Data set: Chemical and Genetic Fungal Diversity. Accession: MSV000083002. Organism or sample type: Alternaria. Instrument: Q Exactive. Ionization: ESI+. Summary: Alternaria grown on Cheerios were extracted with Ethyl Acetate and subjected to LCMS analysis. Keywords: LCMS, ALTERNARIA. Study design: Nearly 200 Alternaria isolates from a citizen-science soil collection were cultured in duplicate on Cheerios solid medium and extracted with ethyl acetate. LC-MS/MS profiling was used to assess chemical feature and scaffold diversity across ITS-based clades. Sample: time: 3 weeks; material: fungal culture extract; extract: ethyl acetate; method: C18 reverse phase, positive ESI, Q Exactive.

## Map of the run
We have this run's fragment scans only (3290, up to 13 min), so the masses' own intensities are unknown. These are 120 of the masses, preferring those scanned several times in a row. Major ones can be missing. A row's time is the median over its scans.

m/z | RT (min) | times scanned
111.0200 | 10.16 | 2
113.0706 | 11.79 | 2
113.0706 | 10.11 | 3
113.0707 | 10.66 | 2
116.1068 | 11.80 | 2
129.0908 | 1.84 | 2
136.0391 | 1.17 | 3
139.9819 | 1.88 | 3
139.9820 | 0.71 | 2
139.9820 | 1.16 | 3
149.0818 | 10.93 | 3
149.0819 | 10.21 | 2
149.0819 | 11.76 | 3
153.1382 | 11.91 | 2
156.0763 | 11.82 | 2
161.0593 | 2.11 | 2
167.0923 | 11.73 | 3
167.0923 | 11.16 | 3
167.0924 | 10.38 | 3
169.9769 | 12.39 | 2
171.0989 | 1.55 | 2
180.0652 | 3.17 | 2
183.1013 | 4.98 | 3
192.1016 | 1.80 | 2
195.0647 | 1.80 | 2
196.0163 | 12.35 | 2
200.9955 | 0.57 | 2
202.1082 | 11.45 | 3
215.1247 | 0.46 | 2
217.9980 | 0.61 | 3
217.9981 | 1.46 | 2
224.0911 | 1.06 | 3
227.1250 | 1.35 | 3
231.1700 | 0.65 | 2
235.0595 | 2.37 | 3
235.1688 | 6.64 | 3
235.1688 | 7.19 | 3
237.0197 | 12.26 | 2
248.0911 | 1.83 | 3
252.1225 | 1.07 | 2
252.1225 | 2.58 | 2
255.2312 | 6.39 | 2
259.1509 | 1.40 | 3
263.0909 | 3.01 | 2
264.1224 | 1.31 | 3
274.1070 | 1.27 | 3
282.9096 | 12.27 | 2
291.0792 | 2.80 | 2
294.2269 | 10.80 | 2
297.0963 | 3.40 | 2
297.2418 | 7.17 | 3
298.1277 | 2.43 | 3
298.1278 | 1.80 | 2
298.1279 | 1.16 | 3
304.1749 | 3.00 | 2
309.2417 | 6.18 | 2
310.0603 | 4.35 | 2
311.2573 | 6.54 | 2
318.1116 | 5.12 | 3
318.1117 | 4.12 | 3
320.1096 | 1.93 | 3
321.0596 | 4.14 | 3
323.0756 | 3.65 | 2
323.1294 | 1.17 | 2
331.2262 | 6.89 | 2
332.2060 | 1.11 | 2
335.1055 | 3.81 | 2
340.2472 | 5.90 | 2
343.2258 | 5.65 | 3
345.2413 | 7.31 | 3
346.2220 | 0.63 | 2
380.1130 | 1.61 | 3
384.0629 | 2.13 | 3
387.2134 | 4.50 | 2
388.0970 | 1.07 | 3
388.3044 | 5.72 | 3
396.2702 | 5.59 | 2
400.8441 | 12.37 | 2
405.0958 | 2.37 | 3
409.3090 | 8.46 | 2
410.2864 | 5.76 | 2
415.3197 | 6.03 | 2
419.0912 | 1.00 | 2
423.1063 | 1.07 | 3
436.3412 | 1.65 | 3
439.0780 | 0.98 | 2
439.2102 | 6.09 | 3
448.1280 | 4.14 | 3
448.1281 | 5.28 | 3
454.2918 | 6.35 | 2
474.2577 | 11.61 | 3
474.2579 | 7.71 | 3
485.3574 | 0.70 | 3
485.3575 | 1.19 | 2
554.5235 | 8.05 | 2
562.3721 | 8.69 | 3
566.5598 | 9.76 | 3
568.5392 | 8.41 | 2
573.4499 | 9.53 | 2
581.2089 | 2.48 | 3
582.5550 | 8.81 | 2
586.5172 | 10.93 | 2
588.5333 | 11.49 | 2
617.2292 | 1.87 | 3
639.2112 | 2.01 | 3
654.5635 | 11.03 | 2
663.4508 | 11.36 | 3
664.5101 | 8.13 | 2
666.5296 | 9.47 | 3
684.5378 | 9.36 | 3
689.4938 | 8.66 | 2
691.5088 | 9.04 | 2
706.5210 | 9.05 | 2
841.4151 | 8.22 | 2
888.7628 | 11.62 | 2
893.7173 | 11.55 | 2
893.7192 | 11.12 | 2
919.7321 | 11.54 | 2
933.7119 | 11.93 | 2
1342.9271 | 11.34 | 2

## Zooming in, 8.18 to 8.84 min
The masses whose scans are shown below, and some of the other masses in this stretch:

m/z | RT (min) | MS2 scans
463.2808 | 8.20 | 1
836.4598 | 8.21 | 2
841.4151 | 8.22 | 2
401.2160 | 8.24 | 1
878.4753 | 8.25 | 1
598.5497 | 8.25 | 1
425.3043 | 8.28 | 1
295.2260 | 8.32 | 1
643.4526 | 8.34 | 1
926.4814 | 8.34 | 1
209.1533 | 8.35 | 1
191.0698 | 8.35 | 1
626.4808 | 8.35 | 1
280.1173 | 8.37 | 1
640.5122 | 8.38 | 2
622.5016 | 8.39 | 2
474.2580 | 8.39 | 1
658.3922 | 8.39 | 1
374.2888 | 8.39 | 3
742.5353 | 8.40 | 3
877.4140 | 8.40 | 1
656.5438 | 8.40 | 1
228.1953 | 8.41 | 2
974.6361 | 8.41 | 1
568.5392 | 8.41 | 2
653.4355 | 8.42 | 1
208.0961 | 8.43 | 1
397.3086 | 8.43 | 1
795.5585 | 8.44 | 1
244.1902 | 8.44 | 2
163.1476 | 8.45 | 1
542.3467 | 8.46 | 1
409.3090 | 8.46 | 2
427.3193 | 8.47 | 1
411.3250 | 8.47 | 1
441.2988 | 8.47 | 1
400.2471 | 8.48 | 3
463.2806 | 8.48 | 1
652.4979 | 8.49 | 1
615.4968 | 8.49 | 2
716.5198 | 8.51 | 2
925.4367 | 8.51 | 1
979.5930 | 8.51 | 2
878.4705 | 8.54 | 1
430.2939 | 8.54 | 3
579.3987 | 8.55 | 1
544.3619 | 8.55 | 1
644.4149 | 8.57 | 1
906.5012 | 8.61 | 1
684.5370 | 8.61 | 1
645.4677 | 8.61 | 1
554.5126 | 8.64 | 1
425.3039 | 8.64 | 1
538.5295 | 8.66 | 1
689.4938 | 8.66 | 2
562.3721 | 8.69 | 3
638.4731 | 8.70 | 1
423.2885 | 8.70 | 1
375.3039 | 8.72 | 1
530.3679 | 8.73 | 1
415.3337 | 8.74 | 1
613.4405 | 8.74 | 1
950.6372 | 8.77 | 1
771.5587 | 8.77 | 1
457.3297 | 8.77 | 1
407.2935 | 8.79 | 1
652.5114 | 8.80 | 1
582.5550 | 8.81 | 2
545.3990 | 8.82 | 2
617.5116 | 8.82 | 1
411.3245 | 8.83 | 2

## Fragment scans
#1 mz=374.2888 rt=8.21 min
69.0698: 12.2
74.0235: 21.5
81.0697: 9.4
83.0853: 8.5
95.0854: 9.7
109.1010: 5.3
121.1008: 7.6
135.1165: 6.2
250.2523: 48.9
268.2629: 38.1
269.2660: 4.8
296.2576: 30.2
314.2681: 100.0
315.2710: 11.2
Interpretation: Likely formula C20H39NO5 ([M+H]+, ion C20H40NO5+). Class: Carboxylic acids and derivatives.
Candidates for C20H39NO5 [M+H]+, with the chance of each:
CCCCCCCCCCCCCC(CC(O)C(N)C(=O)O)OC(C)=O (in silico): 12%
none of these: 88%
Assigned peaks:
69.0698 C5H9+
74.0235 C2H4NO2+
81.0697 C6H9+
83.0853 C6H11+
95.0854 C7H11+
109.1010 C8H13+
135.1165 C10H15+
250.2523 C17H32N+ (loss of C3H8O5)
268.2629 C17H34NO+ (loss of C3H6O4)
296.2576 C18H34NO2+ (loss of C2H6O3)
314.2681 C18H36NO3+ (loss of C2H4O2)

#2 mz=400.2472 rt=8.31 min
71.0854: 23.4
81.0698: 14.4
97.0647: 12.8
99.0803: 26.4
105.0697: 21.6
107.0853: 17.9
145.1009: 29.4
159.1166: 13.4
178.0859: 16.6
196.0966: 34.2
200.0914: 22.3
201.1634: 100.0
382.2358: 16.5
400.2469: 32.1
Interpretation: Level 3: C24H33NO4 | [M+H]+ | Altersetin or isomer | C1(C=CC=CC)C=CC2CC(C)CCC2C1(C)C(O)=C1C(=O)C(C(C)O)N=C1O The spectrum does not separate it from CC=CC=CC1C=CC2CC(C)CCC2C1(C)C(=O)c1c(O)[nH]c(C(C)O)c1O. Compound class: Organoheterocyclic compounds > Pyrrolines.
Assigned peaks:
81.0698 C6H9+
105.0697 C8H9+
107.0853 C8H11+
145.1009 C11H13+
159.1166 C12H15+
178.0859 C10H12NO2+
196.0966 C10H14NO3+
201.1634 C15H21+ (loss of C9H13NO4)
382.2358 C24H32NO3+ (loss of H2O)
400.2469 C24H34NO4+ precursor

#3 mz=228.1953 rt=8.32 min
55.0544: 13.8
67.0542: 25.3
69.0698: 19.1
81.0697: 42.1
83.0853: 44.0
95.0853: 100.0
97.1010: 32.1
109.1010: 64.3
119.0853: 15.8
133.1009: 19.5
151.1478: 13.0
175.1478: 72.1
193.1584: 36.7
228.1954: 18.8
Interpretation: Composition C13H26NO2+; not identified further. Class: Fatty Acyls.
Assigned peaks:
55.0544 C4H7+ (loss of C9H19NO2)
67.0542 C5H7+ (loss of C8H19NO2)
69.0698 C5H9+ (loss of C8H17NO2)
81.0697 C6H9+ (loss of C7H17NO2)
83.0853 C6H11+ (loss of C7H15NO2)
95.0853 C7H11+ (loss of C6H15NO2)
97.1010 C7H13+ (loss of C6H13NO2)
109.1010 C8H13+ (loss of C5H13NO2)
119.0853 C9H11+
133.1009 C10H13+
151.1478 C11H19+ (loss of C2H7NO2)
175.1478 C13H19+ (loss of 2 H2O + NH3)
193.1584 C13H21O+ (loss of H2O + NH3)
228.1954 C13H26NO2+ precursor

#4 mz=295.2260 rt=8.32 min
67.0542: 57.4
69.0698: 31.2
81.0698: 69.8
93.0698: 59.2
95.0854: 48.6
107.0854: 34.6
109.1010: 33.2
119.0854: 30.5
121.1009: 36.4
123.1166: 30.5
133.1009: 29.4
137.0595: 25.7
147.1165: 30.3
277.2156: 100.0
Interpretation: Composition C18H31O3+; not identified further.
Assigned peaks:
67.0542 C5H7+
69.0698 C5H9+
81.0698 C6H9+
93.0698 C7H9+
95.0854 C7H11+
107.0854 C8H11+ (loss of C10H20O3)
109.1010 C8H13+ (loss of C10H18O3)
119.0854 C9H11+ (loss of C9H20O3)
123.1166 C9H15+ (loss of C9H16O3)
133.1009 C10H13+ (loss of C8H18O3)
137.0595 C8H9O2+ (loss of C10H22O)
147.1165 C11H15+ (loss of C7H16O3)
277.2156 C18H29O2+ (loss of H2O)

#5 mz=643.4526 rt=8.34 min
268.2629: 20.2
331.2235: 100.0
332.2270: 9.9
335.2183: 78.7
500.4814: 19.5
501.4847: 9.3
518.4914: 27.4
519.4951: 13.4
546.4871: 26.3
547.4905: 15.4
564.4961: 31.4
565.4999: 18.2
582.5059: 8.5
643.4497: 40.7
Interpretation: No confident formula. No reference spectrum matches.

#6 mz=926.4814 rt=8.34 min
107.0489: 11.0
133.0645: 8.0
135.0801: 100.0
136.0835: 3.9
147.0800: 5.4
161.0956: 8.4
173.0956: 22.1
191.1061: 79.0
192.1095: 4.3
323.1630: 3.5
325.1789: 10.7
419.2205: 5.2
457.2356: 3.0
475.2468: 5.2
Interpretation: [M+NH4]+ of C57H64O10; best candidate, uncertain: CC(C)(c1ccc(OCC(O)COc2ccc(C(C)(C)c3ccc(OCC4CO4)cc3)cc2)cc1)c1ccc(OCC(O)COc2ccc(C(C)(C)c3ccc(OCC4CO4)cc3)cc2)cc1. Class: Benzene and substituted derivatives.
Candidates for C57H64O10 [M+NH4]+, with the chance of each:
CC(C)(c1ccc(OCC(O)COc2ccc(C(C)(C)c3ccc(OCC4CO4)cc3)cc2)cc1)c1ccc(OCC(O)COc2ccc(C(C)(C)c3ccc(OCC4CO4)cc3)cc2)cc1: 65%
none of these: 35%
Assigned peaks:
107.0489 C7H7O+
133.0645 C9H9O+
135.0801 C9H11O+
147.0800 C10H11O+
161.0956 C11H13O+
173.0956 C12H13O+
191.1061 C12H15O2+
325.1789 C21H25O3+
419.2205 C27H31O4+
475.2468 C30H35O5+

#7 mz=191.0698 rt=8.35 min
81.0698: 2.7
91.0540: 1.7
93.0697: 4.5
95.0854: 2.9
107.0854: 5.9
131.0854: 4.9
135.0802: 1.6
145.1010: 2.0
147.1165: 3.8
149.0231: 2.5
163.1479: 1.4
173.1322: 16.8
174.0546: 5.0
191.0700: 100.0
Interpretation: Ion formula probably C11H11O3+. Possibly formed in the source.

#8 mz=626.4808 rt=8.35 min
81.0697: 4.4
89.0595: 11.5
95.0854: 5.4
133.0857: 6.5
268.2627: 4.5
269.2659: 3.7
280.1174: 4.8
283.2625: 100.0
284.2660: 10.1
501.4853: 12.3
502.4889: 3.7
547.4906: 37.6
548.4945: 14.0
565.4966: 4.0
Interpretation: Tentatively CCCCCCCCCCCCCCCC(=O)OCCOCCOCCOCCOCCOCCOCCOCCO or a related isomer (C32H64O10, [M+NH4]+). Class: Fatty Acyls. This scan alone may not settle the call.
Assigned peaks:
81.0697 C6H9+
89.0595 C4H9O2+
95.0854 C7H11+
133.0857 C6H13O3+
268.2627 C17H34NO+
283.2625 C18H35O2+
501.4853 C31H65O4+ (loss of CH3NO6)

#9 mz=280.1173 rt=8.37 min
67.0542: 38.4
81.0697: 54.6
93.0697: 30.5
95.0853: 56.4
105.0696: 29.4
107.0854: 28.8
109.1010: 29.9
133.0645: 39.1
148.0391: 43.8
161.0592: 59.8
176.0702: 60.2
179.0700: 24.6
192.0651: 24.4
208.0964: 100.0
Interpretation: Composition C14H18NO5+; not identified further.
Assigned peaks:
67.0542 C5H7+
81.0697 C6H9+ (loss of C8H9NO5)
93.0697 C7H9+ (loss of C7H9NO5)
95.0853 C7H11+ (loss of C7H7NO5)
105.0696 C8H9+ (loss of C6H9NO5)
107.0854 C8H11+ (loss of C6H7NO5)
109.1010 C8H13+ (loss of C6H5NO5)
133.0645 C9H9O+ (loss of C5H9NO4)
148.0391 C8H6NO2+ (loss of C6H12O3)
161.0592 C10H9O2+ (loss of C4H9NO3)
176.0702 C10H10NO2+ (loss of C4H8O3)
179.0700 C10H11O3+ (loss of C4H7NO2)
192.0651 C10H10NO3+ (loss of C4H8O2)
208.0964 C11H14NO3+ (loss of C3H4O2)

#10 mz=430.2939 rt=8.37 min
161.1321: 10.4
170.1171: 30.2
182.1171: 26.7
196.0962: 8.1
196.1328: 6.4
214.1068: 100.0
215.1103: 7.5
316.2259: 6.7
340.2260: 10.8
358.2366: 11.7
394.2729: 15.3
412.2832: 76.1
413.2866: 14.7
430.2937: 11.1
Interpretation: C26H39NO4, [M+H]+, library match (level 2). SMILES CCC(C)c1c(O)c(C(=O)C2C3C(C)CC(C)CC3C=CC2C2(C)OC2C)c(O)n1C.
Assigned peaks:
161.1321 C12H17+
170.1171 C9H16NO2+ (piece *c1c(O)c(C(C)CC)n(C)c1O)
182.1171 C10H16NO2+
196.0962 C10H14NO3+ (piece *C(=O)c1c(O)c(C(C)CC)n(C)c1O)
196.1328 C11H18NO2+
214.1068 C10H16NO4+
316.2259 C20H30NO2+ (loss of C6H10O2)
340.2260 C22H30NO2+ (loss of C4H10O2)
358.2366 C22H32NO3+ (piece *C1C=CC2CC(C)CC(C)C2C1C(=O)c1c(O)c(C(C)CC)n(C)c1O)
394.2729 C26H36NO2+ (loss of 2 H2O)
412.2832 C26H38NO3+ (loss of H2O)
430.2937 C26H40NO4+ precursor

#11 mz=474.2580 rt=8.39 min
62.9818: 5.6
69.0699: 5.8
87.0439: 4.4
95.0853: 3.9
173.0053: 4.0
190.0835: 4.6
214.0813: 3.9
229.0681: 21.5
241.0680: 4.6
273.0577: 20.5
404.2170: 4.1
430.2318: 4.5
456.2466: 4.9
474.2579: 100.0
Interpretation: Mass differences fit H2O to 456.2466. Fragments with one fitting formula: 95.0853 C7H11+, 87.0439 C4H7O2+, 69.0699 C5H9+. No confident formula. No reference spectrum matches.

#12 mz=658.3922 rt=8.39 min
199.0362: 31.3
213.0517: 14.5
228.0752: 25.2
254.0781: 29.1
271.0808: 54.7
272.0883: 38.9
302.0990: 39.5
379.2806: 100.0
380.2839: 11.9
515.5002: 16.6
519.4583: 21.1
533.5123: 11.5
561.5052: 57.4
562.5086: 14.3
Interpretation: No confident formula. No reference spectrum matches.

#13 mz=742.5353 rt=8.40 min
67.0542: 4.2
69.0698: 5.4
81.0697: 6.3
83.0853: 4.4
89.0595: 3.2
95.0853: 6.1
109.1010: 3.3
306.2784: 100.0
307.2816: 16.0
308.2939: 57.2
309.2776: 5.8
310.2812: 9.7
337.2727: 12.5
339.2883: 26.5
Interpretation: Tentatively LNAPE 18:1/N-18:2, CCCCCC=CCC=CCCCCCCCC(=O)NCCOP(=O)(O)OCC(O)COC(=O)CCCCCCCC=CCCCCCCCC or a related isomer (C41H76NO8P, [M+H]+). Class: Glycerophospholipids.
Assigned peaks:
67.0542 C5H7+
69.0698 C5H9+
81.0697 C6H9+
83.0853 C6H11+
95.0853 C7H11+
306.2784 C20H36NO+
308.2939 C20H38NO+
309.2776 C20H37O2+
337.2727 C21H37O3+
339.2883 C21H39O3+

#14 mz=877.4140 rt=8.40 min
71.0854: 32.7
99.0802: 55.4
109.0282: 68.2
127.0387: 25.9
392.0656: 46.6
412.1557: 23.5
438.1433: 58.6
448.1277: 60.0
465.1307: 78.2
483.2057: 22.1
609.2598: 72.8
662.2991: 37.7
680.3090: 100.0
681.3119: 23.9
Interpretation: Fragments with one fitting formula: 127.0387 C6H7O3+, 109.0282 C6H5O2+, 99.0802 C6H11O+, 71.0854 C5H11+. No confident formula. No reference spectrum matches.

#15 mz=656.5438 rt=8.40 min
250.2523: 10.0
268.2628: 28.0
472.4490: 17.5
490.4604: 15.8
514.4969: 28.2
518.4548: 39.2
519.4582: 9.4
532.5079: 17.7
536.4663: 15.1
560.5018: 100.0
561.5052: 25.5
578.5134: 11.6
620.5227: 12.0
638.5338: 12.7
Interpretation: Likely formula C38H73NO7 ([M+H]+, ion C38H74NO7+).
Assigned peaks:
250.2523 C17H32N+
268.2628 C17H34NO+
490.4604 C32H60NO2+ (loss of C6H14O5)
514.4969 C35H64NO+
532.5079 C35H66NO2+ (loss of C3H8O5)
536.4663 C33H62NO4+ (loss of C5H12O3)
560.5018 C36H66NO3+
578.5134 C36H68NO4+ (loss of C2H6O3)
620.5227 C38H70NO5+ (loss of 2 H2O)
638.5338 C38H72NO6+ (loss of H2O)

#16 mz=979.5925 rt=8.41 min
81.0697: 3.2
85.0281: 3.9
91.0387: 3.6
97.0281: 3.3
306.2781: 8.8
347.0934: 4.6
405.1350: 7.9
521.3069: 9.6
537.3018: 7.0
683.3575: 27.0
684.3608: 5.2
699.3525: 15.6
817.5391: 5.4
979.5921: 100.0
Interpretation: Mass differences fit C6H10O5 to 817.5391. Fragments with one fitting formula: 97.0281 C5H5O2+, 91.0387 C3H7O3+, 85.0281 C4H5O2+, 81.0697 C6H9+. No confident formula. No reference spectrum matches.

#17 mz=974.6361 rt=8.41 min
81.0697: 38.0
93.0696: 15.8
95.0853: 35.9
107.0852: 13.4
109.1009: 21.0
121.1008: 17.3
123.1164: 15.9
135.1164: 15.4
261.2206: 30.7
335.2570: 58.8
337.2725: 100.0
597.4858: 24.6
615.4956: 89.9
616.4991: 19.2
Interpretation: Fragments with one fitting formula: 135.1164 C10H15+, 123.1164 C9H15+, 109.1009 C8H13+, 107.0852 C8H11+, 95.0853 C7H11+, 93.0696 C7H9+, 81.0697 C6H9+. No confident formula. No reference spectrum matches.

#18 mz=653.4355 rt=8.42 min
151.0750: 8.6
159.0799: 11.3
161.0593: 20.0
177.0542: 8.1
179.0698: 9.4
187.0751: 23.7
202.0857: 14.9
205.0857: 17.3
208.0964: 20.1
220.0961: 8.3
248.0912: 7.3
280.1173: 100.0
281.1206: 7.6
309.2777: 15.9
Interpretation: Ranked ion formulas (unconfirmed): C35H61N2O9+, score 0.56. If C35H61N2O9+: assigned ions: 309.2777 C20H37O2+, 280.1173 C14H18NO5+, 248.0912 C13H14NO4+, 220.0961 C12H14NO3+, 208.0964 C11H14NO3+, 205.0857 C12H13O3+, 202.0857 C12H12NO2+, 187.0751 C12H11O2+, 179.0698 C10H11O3+, 177.0542 C10H9O3+, 161.0593 C10H9O2+, 159.0799 C11H11O+, 151.0750 C9H11O2+. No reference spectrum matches.

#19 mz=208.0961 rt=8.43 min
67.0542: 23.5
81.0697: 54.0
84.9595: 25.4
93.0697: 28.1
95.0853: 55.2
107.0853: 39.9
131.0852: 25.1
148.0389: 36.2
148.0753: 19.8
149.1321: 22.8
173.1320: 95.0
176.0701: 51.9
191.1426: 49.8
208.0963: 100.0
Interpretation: Ion formula probably C11H14NO3+.
Assigned peaks:
67.0542 C5H7+ (loss of C6H7NO3)
81.0697 C6H9+ (loss of C5H5NO3)
93.0697 C7H9+ (loss of C4H5NO3)
95.0853 C7H11+ (loss of C4H3NO3)
107.0853 C8H11+ (loss of C3H3NO3)
131.0852 C10H11+ (loss of CH3NO3)
148.0389 C8H6NO2+ (loss of C3H8O)
148.0753 C9H10NO+ (loss of C2H4O2)
176.0701 C10H10NO2+ (loss of CH4O)
208.0963 C11H14NO3+ precursor

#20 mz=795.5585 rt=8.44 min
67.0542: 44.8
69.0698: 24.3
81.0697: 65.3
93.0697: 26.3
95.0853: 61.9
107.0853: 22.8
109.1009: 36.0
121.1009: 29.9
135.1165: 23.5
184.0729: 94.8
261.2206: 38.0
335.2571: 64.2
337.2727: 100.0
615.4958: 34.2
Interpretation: Mass differences fit C6H12O6 to 615.4958. Fragments with one fitting formula: 135.1165 C10H15+, 109.1009 C8H13+, 107.0853 C8H11+, 95.0853 C7H11+, 93.0697 C7H9+, 81.0697 C6H9+, 69.0698 C5H9+, 67.0542 C5H7+. No confident formula. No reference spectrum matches.

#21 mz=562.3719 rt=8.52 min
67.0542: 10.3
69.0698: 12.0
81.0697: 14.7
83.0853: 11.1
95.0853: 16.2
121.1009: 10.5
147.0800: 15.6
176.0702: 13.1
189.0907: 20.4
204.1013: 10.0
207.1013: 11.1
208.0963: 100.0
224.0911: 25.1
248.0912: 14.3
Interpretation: Composition C32H52NO7+; not identified further.
Assigned peaks:
67.0542 C5H7+
69.0698 C5H9+
81.0697 C6H9+
83.0853 C6H11+
95.0853 C7H11+
147.0800 C10H11O+
176.0702 C10H10NO2+
189.0907 C12H13O2+
204.1013 C12H14NO2+
207.1013 C12H15O3+
208.0963 C11H14NO3+
224.0911 C11H14NO4+
248.0912 C13H14NO4+

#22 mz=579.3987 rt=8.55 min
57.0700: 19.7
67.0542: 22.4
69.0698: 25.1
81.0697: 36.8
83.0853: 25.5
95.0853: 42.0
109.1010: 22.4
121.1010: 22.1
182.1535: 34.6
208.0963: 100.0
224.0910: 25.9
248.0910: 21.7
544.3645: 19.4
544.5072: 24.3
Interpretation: Likely formula C32H51NO7 ([M+NH4]+, ion C32H55N2O7+).
Assigned peaks:
57.0700 C4H9+
67.0542 C5H7+
69.0698 C5H9+
81.0697 C6H9+
83.0853 C6H11+
95.0853 C7H11+
109.1010 C8H13+
182.1535 C11H20NO+
208.0963 C11H14NO3+
224.0910 C11H14NO4+
248.0910 C13H14NO4+

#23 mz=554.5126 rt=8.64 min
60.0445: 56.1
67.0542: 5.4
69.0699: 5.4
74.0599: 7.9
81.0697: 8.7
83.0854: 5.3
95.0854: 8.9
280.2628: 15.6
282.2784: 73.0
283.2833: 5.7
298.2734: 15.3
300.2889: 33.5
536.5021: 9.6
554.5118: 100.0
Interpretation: Composition C34H68NO4+; not identified further.
Assigned peaks:
60.0445 C2H6NO+
67.0542 C5H7+
69.0699 C5H9+
74.0599 C3H8NO+
81.0697 C6H9+
83.0854 C6H11+
95.0854 C7H11+
280.2628 C18H34NO+
282.2784 C18H36NO+
298.2734 C18H36NO2+
300.2889 C18H38NO2+
536.5021 C34H66NO3+ (loss of H2O)
554.5118 C34H68NO4+ precursor

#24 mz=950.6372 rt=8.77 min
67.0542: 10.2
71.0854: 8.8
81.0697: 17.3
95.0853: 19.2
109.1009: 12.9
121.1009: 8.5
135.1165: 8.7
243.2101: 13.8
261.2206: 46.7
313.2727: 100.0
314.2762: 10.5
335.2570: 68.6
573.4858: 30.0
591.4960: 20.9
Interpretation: Fragments with one fitting formula: 135.1165 C10H15+, 109.1009 C8H13+, 95.0853 C7H11+, 81.0697 C6H9+, 71.0854 C5H11+, 67.0542 C5H7+. No confident formula. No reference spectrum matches.

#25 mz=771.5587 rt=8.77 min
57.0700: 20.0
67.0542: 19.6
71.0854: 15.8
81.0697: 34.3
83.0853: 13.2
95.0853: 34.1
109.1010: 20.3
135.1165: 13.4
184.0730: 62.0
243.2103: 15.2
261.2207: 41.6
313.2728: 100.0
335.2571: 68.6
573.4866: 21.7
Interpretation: Fragments with one fitting formula: 135.1165 C10H15+, 109.1010 C8H13+, 95.0853 C7H11+, 83.0853 C6H11+, 81.0697 C6H9+, 71.0854 C5H11+, 67.0542 C5H7+, 57.0700 C4H9+. No confident formula. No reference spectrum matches.

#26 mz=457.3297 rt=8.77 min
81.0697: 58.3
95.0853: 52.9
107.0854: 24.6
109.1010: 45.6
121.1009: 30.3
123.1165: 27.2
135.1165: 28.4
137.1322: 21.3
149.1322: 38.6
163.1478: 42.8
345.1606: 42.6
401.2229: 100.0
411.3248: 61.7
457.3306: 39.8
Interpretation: Likely formula C29H44O4 ([M+H]+, ion C29H45O4+).
Assigned peaks:
81.0697 C6H9+
95.0853 C7H11+
107.0854 C8H11+
109.1010 C8H13+
123.1165 C9H15+
135.1165 C10H15+
137.1322 C10H17+
149.1322 C11H17+
163.1478 C12H19+
411.3248 C28H43O2+ (loss of CH2O2)
457.3306 C29H45O4+ precursor

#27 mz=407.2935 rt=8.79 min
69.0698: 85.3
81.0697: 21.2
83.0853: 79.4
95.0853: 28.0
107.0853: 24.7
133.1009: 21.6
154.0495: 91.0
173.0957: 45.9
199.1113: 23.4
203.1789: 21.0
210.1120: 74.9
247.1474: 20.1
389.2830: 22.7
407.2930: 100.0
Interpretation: Ion formula probably C28H39O2+. This scan alone may not settle the call.
Assigned peaks:
69.0698 C5H9+
81.0697 C6H9+
83.0853 C6H11+
95.0853 C7H11+
107.0853 C8H11+
133.1009 C10H13+
173.0957 C12H13O+
199.1113 C14H15O+
203.1789 C15H23+
247.1474 C19H19+ (loss of C9H20O2)
389.2830 C28H37O+ (loss of H2O)
407.2930 C28H39O2+ precursor

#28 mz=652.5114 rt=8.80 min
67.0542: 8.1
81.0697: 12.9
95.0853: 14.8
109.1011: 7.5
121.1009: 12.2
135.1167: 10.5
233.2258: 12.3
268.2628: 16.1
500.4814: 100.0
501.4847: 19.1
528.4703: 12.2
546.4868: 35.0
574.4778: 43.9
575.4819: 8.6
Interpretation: Fragments with one fitting formula: 135.1167 C10H15+, 109.1011 C8H13+, 95.0853 C7H11+, 81.0697 C6H9+, 67.0542 C5H7+. No confident formula. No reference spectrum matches.

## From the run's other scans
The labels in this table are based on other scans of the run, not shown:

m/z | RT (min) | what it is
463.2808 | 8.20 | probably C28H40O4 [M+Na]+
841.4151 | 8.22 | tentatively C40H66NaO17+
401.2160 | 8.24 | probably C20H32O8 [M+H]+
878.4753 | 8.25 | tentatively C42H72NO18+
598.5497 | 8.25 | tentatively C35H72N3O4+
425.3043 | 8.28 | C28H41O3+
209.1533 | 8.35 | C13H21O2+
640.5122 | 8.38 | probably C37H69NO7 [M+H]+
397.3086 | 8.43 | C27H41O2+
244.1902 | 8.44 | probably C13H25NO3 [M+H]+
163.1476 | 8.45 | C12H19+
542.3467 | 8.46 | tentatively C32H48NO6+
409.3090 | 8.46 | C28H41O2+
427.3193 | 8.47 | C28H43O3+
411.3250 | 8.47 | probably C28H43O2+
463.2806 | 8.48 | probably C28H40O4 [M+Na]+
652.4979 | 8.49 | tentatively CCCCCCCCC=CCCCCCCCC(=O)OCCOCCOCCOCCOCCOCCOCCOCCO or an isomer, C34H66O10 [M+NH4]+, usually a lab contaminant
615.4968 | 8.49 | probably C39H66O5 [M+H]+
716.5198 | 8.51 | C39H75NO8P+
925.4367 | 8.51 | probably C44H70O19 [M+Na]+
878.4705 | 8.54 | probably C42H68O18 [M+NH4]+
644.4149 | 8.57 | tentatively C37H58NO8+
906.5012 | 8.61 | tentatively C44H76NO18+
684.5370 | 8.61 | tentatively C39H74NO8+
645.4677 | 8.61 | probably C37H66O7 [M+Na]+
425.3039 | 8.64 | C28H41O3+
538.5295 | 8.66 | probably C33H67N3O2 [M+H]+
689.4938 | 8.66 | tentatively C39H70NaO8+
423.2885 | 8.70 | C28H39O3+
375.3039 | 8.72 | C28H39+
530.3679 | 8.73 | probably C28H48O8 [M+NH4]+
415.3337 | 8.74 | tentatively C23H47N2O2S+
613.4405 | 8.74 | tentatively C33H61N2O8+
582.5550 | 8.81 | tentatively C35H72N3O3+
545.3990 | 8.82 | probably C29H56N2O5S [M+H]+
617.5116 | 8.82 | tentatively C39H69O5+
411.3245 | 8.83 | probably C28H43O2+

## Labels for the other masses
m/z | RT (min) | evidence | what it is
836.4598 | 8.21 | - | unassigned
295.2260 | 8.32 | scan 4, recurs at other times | C18H31O3+ (perhaps background, or a peak's tail)
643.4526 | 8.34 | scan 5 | unassigned
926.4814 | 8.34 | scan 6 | tentatively CC(C)(c1ccc(OCC(O)COc2ccc(C(C)(C)c3ccc(OCC4CO4)cc3)cc2)cc1)c1ccc(OCC(O)COc2ccc(C(C)(C)c3ccc(OCC4CO4)cc3)cc2)cc1, C57H64O10 [M+NH4]+, usually a lab contaminant
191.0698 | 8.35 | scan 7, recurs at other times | tentatively C11H11O3+ (perhaps background, or a peak's tail)
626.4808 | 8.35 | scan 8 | tentatively CCCCCCCCCCCCCCCC(=O)OCCOCCOCCOCCOCCOCCOCCOCCO or an isomer, C32H64O10 [M+NH4]+, usually a lab contaminant
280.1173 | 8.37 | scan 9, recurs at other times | C14H18NO5+ (perhaps background, or a peak's tail)
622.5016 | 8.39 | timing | probably [M+H-H2O]+ of the molecule that gives 640.5122 (C37H69NO7)
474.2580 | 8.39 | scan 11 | unassigned
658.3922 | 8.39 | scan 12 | unassigned
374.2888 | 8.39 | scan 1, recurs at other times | probably C20H39NO5 [M+H]+ (perhaps background, or a peak's tail)
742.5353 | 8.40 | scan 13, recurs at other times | tentatively LNAPE 18:1/N-18:2 or an isomer, C41H76NO8P [M+H]+ (perhaps background, or a peak's tail)
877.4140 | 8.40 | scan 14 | unassigned
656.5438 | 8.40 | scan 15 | probably C38H73NO7 [M+H]+
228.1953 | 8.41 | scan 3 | C13H26NO2+
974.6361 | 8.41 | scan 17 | unassigned
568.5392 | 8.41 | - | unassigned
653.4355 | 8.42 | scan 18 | unassigned
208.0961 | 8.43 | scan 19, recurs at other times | tentatively C11H14NO3+ (perhaps background, or a peak's tail)
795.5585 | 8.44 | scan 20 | unassigned
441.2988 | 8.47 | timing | probably [M+H]+ of the molecule that gives 463.2806 (C28H40O4)
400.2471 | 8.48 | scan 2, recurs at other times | tentatively Altersetin or an isomer, C24H33NO4 [M+H]+ (perhaps background, or a peak's tail)
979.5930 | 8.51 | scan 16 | unassigned
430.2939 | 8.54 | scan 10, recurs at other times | putatively CCC(C)c1c(O)c(C(=O)C2C3C(C)CC(C)CC3C=CC2C2(C)OC2C)c(O)n1C, C26H39NO4 [M+H]+ (perhaps background, or a peak's tail)
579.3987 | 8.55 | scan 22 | probably C32H51NO7 [M+NH4]+
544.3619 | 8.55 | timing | probably [M+H-H2O]+ of the molecule that gives 579.3987 (C32H51NO7)
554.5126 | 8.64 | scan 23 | C34H68NO4+
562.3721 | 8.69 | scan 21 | C32H52NO7+
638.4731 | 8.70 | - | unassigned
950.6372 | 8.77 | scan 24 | unassigned
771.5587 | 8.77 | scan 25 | unassigned
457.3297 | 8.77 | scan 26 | probably C29H44O4 [M+H]+
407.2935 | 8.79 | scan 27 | tentatively C28H39O2+
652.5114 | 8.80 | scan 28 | unassigned

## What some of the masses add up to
- At 8.38 min, 2 masses probably come from one molecule, C37H69NO7: 640.5122 [M+H]+ and 622.5016 [M+H-H2O]+.
- At 8.48 min, 2 masses probably come from one molecule, C28H40O4: 463.2806 [M+Na]+ and 441.2988 [M+H]+.
- At 8.55 min, 2 masses probably come from one molecule, C32H51NO7: 579.3987 [M+NH4]+ and 544.3619 [M+H-H2O]+.